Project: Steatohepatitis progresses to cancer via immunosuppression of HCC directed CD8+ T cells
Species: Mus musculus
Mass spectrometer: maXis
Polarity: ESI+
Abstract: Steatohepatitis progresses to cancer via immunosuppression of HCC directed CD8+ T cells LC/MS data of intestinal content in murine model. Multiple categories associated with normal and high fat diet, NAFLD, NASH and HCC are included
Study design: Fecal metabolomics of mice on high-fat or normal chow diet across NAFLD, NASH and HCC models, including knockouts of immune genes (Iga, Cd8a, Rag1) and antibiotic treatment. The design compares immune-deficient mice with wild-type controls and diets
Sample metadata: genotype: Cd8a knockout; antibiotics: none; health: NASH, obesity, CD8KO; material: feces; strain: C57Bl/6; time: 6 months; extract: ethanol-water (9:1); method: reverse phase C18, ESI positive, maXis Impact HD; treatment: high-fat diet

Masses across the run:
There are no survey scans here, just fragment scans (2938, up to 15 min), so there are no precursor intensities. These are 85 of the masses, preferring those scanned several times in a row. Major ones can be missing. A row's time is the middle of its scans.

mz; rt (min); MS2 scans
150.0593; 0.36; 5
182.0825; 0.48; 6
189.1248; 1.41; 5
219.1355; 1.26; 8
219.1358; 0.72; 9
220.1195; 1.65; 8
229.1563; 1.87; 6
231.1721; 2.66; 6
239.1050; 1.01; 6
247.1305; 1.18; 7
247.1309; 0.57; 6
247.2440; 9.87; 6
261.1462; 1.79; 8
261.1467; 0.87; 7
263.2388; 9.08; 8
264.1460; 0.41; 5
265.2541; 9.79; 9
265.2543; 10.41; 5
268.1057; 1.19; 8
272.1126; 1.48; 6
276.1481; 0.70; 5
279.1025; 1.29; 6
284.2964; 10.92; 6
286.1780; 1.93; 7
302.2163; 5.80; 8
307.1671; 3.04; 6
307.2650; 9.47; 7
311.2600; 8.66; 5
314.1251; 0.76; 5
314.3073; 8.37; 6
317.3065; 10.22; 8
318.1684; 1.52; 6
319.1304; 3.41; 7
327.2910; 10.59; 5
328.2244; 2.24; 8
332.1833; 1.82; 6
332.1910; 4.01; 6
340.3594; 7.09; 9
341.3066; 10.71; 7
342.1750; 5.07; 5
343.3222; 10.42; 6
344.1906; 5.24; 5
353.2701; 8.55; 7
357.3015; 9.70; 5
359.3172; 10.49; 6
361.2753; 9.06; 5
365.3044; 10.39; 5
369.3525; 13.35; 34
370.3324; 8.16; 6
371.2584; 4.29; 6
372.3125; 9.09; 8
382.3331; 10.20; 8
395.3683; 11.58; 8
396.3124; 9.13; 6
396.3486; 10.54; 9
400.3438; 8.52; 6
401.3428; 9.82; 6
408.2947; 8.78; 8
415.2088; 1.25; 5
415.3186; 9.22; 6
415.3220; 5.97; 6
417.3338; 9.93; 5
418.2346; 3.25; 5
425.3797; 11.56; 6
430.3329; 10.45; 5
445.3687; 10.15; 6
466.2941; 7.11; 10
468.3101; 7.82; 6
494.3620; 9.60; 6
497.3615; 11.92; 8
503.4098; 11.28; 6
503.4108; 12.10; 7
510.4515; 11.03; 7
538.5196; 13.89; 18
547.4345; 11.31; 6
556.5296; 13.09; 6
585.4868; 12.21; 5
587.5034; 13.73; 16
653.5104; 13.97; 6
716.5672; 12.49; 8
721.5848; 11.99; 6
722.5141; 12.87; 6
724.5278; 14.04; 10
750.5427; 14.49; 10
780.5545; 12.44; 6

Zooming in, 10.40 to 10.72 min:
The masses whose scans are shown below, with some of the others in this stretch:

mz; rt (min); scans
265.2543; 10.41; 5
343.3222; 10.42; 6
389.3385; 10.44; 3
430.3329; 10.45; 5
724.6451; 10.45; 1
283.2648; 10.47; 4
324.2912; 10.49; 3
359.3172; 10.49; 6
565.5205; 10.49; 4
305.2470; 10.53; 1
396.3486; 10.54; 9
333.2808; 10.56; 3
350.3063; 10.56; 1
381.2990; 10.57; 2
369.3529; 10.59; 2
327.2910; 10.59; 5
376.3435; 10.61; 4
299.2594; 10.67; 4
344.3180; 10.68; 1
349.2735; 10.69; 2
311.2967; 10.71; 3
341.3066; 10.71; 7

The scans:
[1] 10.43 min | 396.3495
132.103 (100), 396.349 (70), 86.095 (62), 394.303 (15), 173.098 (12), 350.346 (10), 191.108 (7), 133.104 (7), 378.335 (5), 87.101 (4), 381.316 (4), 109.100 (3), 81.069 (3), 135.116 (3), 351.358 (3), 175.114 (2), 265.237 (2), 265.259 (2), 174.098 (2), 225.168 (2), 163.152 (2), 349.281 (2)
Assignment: Tentatively the lipid FA 18:1 amide of leucine (C24H45NO3, [M+H]+). A better scan would help confirm this.
Assigned peaks: 396.349 = C24H46NO3+ (precursor); 378.335 = C24H44NO2+; 191.108 = C12H15O2+; 132.103 = C6H14NO2+

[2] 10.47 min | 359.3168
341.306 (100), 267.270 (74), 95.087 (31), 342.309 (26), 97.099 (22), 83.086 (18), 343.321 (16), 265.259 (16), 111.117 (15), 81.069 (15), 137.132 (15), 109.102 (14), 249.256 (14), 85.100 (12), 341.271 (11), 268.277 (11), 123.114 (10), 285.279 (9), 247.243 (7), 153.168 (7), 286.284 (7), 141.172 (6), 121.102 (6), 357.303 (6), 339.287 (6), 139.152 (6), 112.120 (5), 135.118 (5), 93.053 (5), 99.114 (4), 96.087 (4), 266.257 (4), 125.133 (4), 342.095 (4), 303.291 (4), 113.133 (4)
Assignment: Probably MG 18:0, C21H42O4, as [M+H]+.
Assigned peaks: 341.306 = C21H41O3+; 303.291 = C18H39O3+; 285.279 = C18H37O2+; 267.270 = C18H35O+; 247.243 = C18H31+; 137.132 = C10H17+; 135.118 = C10H15+; 125.133 = C9H17+; 121.102 = C9H13+; 113.133 = C8H17+; 111.117 = C8H15+; 109.102 = C8H13+; 95.087 = C7H11+; 85.100 = C6H13+; 83.086 = C6H11+

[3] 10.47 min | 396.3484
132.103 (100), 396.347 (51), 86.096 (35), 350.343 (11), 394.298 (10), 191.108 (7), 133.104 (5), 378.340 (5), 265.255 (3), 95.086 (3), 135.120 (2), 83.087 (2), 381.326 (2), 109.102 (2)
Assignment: [M+H]+ of C24H45NO3. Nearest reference: FA 18:1 amide of leucine; the fit is partial. The chain is known only by its carbons and double bonds.
Assigned peaks: 396.347 = C24H46NO3+ (precursor); 350.343 = C23H44NO+; 132.103 = C6H14NO2+; 109.102 = C8H13+; 95.086 = C7H11+; 86.096 = C5H12N+; 83.087 = C6H11+

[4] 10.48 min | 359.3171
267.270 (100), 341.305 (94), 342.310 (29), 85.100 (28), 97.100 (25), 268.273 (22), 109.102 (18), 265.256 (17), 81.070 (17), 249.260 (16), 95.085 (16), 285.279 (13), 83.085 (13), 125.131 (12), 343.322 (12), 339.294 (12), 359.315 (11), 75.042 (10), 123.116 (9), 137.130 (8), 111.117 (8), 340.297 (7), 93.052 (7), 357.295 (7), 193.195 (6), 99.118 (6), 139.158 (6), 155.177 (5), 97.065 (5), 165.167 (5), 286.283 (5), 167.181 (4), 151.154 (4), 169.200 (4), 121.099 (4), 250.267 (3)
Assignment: Probably MG 18:0, C21H42O4, as [M+H]+.
Assigned peaks: 359.315 = C21H43O4+ (precursor); 341.305 = C21H41O3+; 285.279 = C18H37O2+; 267.270 = C18H35O+; 193.195 = C14H25+; 111.117 = C8H15+; 109.102 = C8H13+; 99.118 = C7H15+; 97.065 = C6H9O+; 95.085 = C7H11+; 85.100 = C6H13+; 83.085 = C6H11+; 81.070 = C6H9+

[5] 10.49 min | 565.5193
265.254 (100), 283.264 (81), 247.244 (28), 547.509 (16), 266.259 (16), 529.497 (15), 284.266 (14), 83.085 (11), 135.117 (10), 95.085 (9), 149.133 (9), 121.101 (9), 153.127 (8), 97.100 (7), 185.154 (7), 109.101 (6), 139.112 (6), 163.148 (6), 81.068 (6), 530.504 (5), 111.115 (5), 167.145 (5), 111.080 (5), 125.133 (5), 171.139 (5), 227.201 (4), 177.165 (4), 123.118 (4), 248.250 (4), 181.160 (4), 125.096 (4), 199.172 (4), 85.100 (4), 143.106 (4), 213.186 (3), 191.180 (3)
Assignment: Ion formula C36H69O4+; adduct and structure open. Class: Fatty Acyls.
Assigned peaks: 547.509 = C36H67O3+; 529.497 = C36H65O2+; 283.264 = C18H35O2+; 265.254 = C18H33O+; 247.244 = C18H31+; 227.201 = C14H27O2+; 185.154 = C11H21O2+; 177.165 = C13H21+; 171.139 = C10H19O2+; 163.148 = C12H19+; 153.127 = C10H17O+; 149.133 = C11H17+; 139.112 = C9H15O+; 135.117 = C10H15+; 125.133 = C9H17+; 123.118 = C9H15+; 121.101 = C9H13+; 111.080 = C7H11O+; 109.101 = C8H13+; 95.085 = C7H11+; 83.085 = C6H11+

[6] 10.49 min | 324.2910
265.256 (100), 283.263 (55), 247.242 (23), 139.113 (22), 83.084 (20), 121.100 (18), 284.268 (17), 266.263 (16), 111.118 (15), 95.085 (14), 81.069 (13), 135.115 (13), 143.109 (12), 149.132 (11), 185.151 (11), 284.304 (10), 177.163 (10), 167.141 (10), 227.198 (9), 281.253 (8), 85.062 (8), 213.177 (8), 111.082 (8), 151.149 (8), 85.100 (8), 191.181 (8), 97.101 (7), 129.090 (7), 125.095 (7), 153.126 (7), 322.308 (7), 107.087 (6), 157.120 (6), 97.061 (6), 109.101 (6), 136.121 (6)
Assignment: Ion formula C20H38NO2+; adduct and structure open. A better scan would help confirm this.

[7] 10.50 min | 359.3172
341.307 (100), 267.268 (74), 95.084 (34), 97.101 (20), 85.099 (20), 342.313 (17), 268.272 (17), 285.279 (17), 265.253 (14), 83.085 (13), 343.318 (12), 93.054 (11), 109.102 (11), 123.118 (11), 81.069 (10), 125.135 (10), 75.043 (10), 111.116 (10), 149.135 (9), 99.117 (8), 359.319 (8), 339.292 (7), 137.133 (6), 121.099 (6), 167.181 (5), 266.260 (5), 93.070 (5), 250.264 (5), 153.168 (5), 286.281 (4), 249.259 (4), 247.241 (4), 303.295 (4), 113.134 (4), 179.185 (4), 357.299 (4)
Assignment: Probably MG 18:0, C21H42O4, as [M+H]+.
Assigned peaks: 359.319 = C21H43O4+ (precursor); 341.307 = C21H41O3+; 285.279 = C18H37O2+; 267.268 = C18H35O+; 265.253 = C18H33O+; 249.259 = C18H33+; 247.241 = C18H31+; 167.181 = C12H23+; 137.133 = C10H17+; 123.118 = C9H15+; 111.116 = C8H15+; 109.102 = C8H13+; 99.117 = C7H15+; 97.101 = C7H13+; 93.070 = C7H9+; 93.054 = C3H9O3+; 83.085 = C6H11+; 81.069 = C6H9+

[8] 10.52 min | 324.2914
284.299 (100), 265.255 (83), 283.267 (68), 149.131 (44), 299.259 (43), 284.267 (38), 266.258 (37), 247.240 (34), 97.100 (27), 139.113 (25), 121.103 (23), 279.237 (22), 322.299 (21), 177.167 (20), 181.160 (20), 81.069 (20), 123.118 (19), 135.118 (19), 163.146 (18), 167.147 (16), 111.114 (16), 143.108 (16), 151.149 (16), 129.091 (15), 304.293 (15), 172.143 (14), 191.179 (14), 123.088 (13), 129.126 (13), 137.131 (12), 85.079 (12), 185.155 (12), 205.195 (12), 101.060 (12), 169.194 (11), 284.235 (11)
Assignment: Ion formula C20H38NO2+; adduct and structure open. A better scan would help confirm this.

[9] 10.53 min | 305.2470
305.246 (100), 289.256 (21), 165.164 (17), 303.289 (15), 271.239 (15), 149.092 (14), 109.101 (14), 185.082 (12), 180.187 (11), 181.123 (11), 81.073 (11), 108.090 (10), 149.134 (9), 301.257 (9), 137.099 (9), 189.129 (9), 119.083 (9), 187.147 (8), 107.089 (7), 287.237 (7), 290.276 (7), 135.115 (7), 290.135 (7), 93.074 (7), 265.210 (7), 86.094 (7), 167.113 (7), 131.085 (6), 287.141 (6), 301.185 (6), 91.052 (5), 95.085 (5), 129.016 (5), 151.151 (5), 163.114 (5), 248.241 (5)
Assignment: Ion formula C18H34NaO2+; adduct and structure open. Another ion of the same compound would help confirm this.

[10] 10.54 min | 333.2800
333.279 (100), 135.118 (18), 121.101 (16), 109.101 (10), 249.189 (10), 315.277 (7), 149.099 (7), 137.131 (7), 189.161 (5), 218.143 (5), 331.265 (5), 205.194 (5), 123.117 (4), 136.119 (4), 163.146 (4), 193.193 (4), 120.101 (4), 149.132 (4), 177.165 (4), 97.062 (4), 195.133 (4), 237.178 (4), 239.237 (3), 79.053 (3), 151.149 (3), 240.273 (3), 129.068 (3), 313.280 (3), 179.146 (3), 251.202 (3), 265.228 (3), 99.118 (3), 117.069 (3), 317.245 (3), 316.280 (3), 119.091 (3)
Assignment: Ion formula C22H37O2+; adduct and structure open.

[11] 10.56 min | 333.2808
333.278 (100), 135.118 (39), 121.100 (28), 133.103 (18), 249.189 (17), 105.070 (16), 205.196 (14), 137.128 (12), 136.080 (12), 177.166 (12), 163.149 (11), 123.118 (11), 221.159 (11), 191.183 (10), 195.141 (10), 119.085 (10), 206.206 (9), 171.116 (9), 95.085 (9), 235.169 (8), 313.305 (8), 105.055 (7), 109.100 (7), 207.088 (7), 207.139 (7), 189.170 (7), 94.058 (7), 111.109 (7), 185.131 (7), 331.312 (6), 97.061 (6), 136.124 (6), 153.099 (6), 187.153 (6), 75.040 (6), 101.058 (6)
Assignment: Ion formula C22H37O2+; adduct and structure open.

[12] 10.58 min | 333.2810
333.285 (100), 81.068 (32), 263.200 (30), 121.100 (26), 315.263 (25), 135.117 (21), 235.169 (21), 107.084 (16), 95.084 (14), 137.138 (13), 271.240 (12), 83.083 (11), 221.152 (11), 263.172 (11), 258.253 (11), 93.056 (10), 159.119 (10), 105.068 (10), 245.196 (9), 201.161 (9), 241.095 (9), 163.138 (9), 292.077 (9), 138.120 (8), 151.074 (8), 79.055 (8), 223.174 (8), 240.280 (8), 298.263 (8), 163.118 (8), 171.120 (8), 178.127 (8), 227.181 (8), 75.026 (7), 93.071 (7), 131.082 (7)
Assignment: Small ions: 135.117 C10H15+, 93.071 C7H9+, 79.055 C6H7+.

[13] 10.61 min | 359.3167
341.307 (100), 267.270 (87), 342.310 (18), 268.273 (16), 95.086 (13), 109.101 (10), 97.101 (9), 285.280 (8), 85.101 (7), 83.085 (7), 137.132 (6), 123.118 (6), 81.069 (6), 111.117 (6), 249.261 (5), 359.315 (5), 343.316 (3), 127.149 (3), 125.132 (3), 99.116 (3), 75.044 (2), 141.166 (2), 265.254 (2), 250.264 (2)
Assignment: C21H42O4, [M+H]+: MG 18:0 or an isomer (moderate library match). Branching and the place of the chain on the backbone are not determined.
Assigned peaks: 359.315 = C21H43O4+ (precursor); 341.307 = C21H41O3+; 285.280 = C18H37O2+; 267.270 = C18H35O+; 137.132 = C10H17+; 125.132 = C9H17+; 111.117 = C8H15+; 109.101 = C8H13+; 99.116 = C7H15+; 97.101 = C7H13+; 95.086 = C7H11+; 85.101 = C6H13+; 83.085 = C6H11+; 81.069 = C6H9+; 75.044 = C3H7O2+

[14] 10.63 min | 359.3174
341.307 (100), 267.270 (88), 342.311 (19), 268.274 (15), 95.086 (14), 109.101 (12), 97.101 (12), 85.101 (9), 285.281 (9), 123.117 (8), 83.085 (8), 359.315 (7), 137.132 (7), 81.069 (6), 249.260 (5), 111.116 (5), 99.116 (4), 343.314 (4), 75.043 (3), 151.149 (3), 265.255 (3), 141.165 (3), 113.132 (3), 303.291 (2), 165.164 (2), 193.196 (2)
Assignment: Level 3: C21H42O4 | [M+H]+ | MG 18:0 or isomer. The spectrum gives chain length, not branching or attachment site.
Assigned peaks: 359.315 = C21H43O4+ (precursor); 341.307 = C21H41O3+; 285.281 = C18H37O2+; 267.270 = C18H35O+; 249.260 = C18H33+; 165.164 = C12H21+; 151.149 = C11H19+; 137.132 = C10H17+; 123.117 = C9H15+; 111.116 = C8H15+; 109.101 = C8H13+; 97.101 = C7H13+; 95.086 = C7H11+; 85.101 = C6H13+; 83.085 = C6H11+; 81.069 = C6H9+; 75.043 = C3H7O2+

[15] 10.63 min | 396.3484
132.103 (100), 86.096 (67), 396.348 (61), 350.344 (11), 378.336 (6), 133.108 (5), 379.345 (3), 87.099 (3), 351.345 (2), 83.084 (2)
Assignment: FA 18:1 amide of leucine, C24H45NO3, [M+H]+ (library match). Double-bond position and branching are not determined.
Assigned peaks: 396.348 = C24H46NO3+ (precursor); 378.336 = C24H44NO2+; 350.344 = C23H44NO+; 132.103 = C6H14NO2+; 86.096 = C5H12N+

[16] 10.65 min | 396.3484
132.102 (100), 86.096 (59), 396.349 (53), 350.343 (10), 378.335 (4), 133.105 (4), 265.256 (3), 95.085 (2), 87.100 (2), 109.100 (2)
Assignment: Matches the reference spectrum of FA 18:1 amide of leucine: C24H45NO3, ion [M+H]+. The chain is known only by its carbons and double bonds.
Assigned peaks: 396.349 = C24H46NO3+ (precursor); 350.343 = C23H44NO+; 132.102 = C6H14NO2+; 109.100 = C8H13+; 95.085 = C7H11+; 86.096 = C5H12N+

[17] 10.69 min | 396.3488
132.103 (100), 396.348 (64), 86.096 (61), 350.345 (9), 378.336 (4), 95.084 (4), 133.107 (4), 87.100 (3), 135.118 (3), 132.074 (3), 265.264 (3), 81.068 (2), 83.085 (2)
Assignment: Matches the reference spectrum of FA 18:1 amide of leucine: C24H45NO3, ion [M+H]+. Double-bond position and branching are not determined. Compound class: N-acyl amide.
Assigned peaks: 396.348 = C24H46NO3+ (precursor); 350.345 = C23H44NO+; 135.118 = C10H15+; 132.103 = C6H14NO2+; 86.096 = C5H12N+; 83.085 = C6H11+

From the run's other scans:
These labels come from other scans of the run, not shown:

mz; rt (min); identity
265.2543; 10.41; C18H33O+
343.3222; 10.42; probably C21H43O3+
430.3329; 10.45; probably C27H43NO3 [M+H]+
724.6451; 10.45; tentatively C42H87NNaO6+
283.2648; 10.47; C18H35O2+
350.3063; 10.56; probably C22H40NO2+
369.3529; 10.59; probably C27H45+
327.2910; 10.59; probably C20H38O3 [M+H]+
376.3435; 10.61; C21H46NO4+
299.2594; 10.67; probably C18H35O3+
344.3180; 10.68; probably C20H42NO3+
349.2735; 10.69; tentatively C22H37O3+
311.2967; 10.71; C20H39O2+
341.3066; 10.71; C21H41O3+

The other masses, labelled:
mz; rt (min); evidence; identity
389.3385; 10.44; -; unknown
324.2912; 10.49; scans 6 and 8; probably C20H38NO2+
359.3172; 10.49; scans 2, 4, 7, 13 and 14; likely MG 18:0, C21H42O4 [M+H]+
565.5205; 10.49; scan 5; C36H69O4+
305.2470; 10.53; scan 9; probably C18H34NaO2+
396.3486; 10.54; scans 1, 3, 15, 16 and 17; putatively FA 18:1 amide of leucine, C24H45NO3 [M+H]+
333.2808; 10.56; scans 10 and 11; probably C22H37O2+
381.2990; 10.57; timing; probably [M+Na]+ of the molecule that gives 359.3172 (likely MG 18:0)

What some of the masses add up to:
- At 10.49 min, 2 masses probably come from one molecule, likely MG 18:0 (C21H42O4): 359.3172 [M+H]+ and 381.2990 [M+Na]+.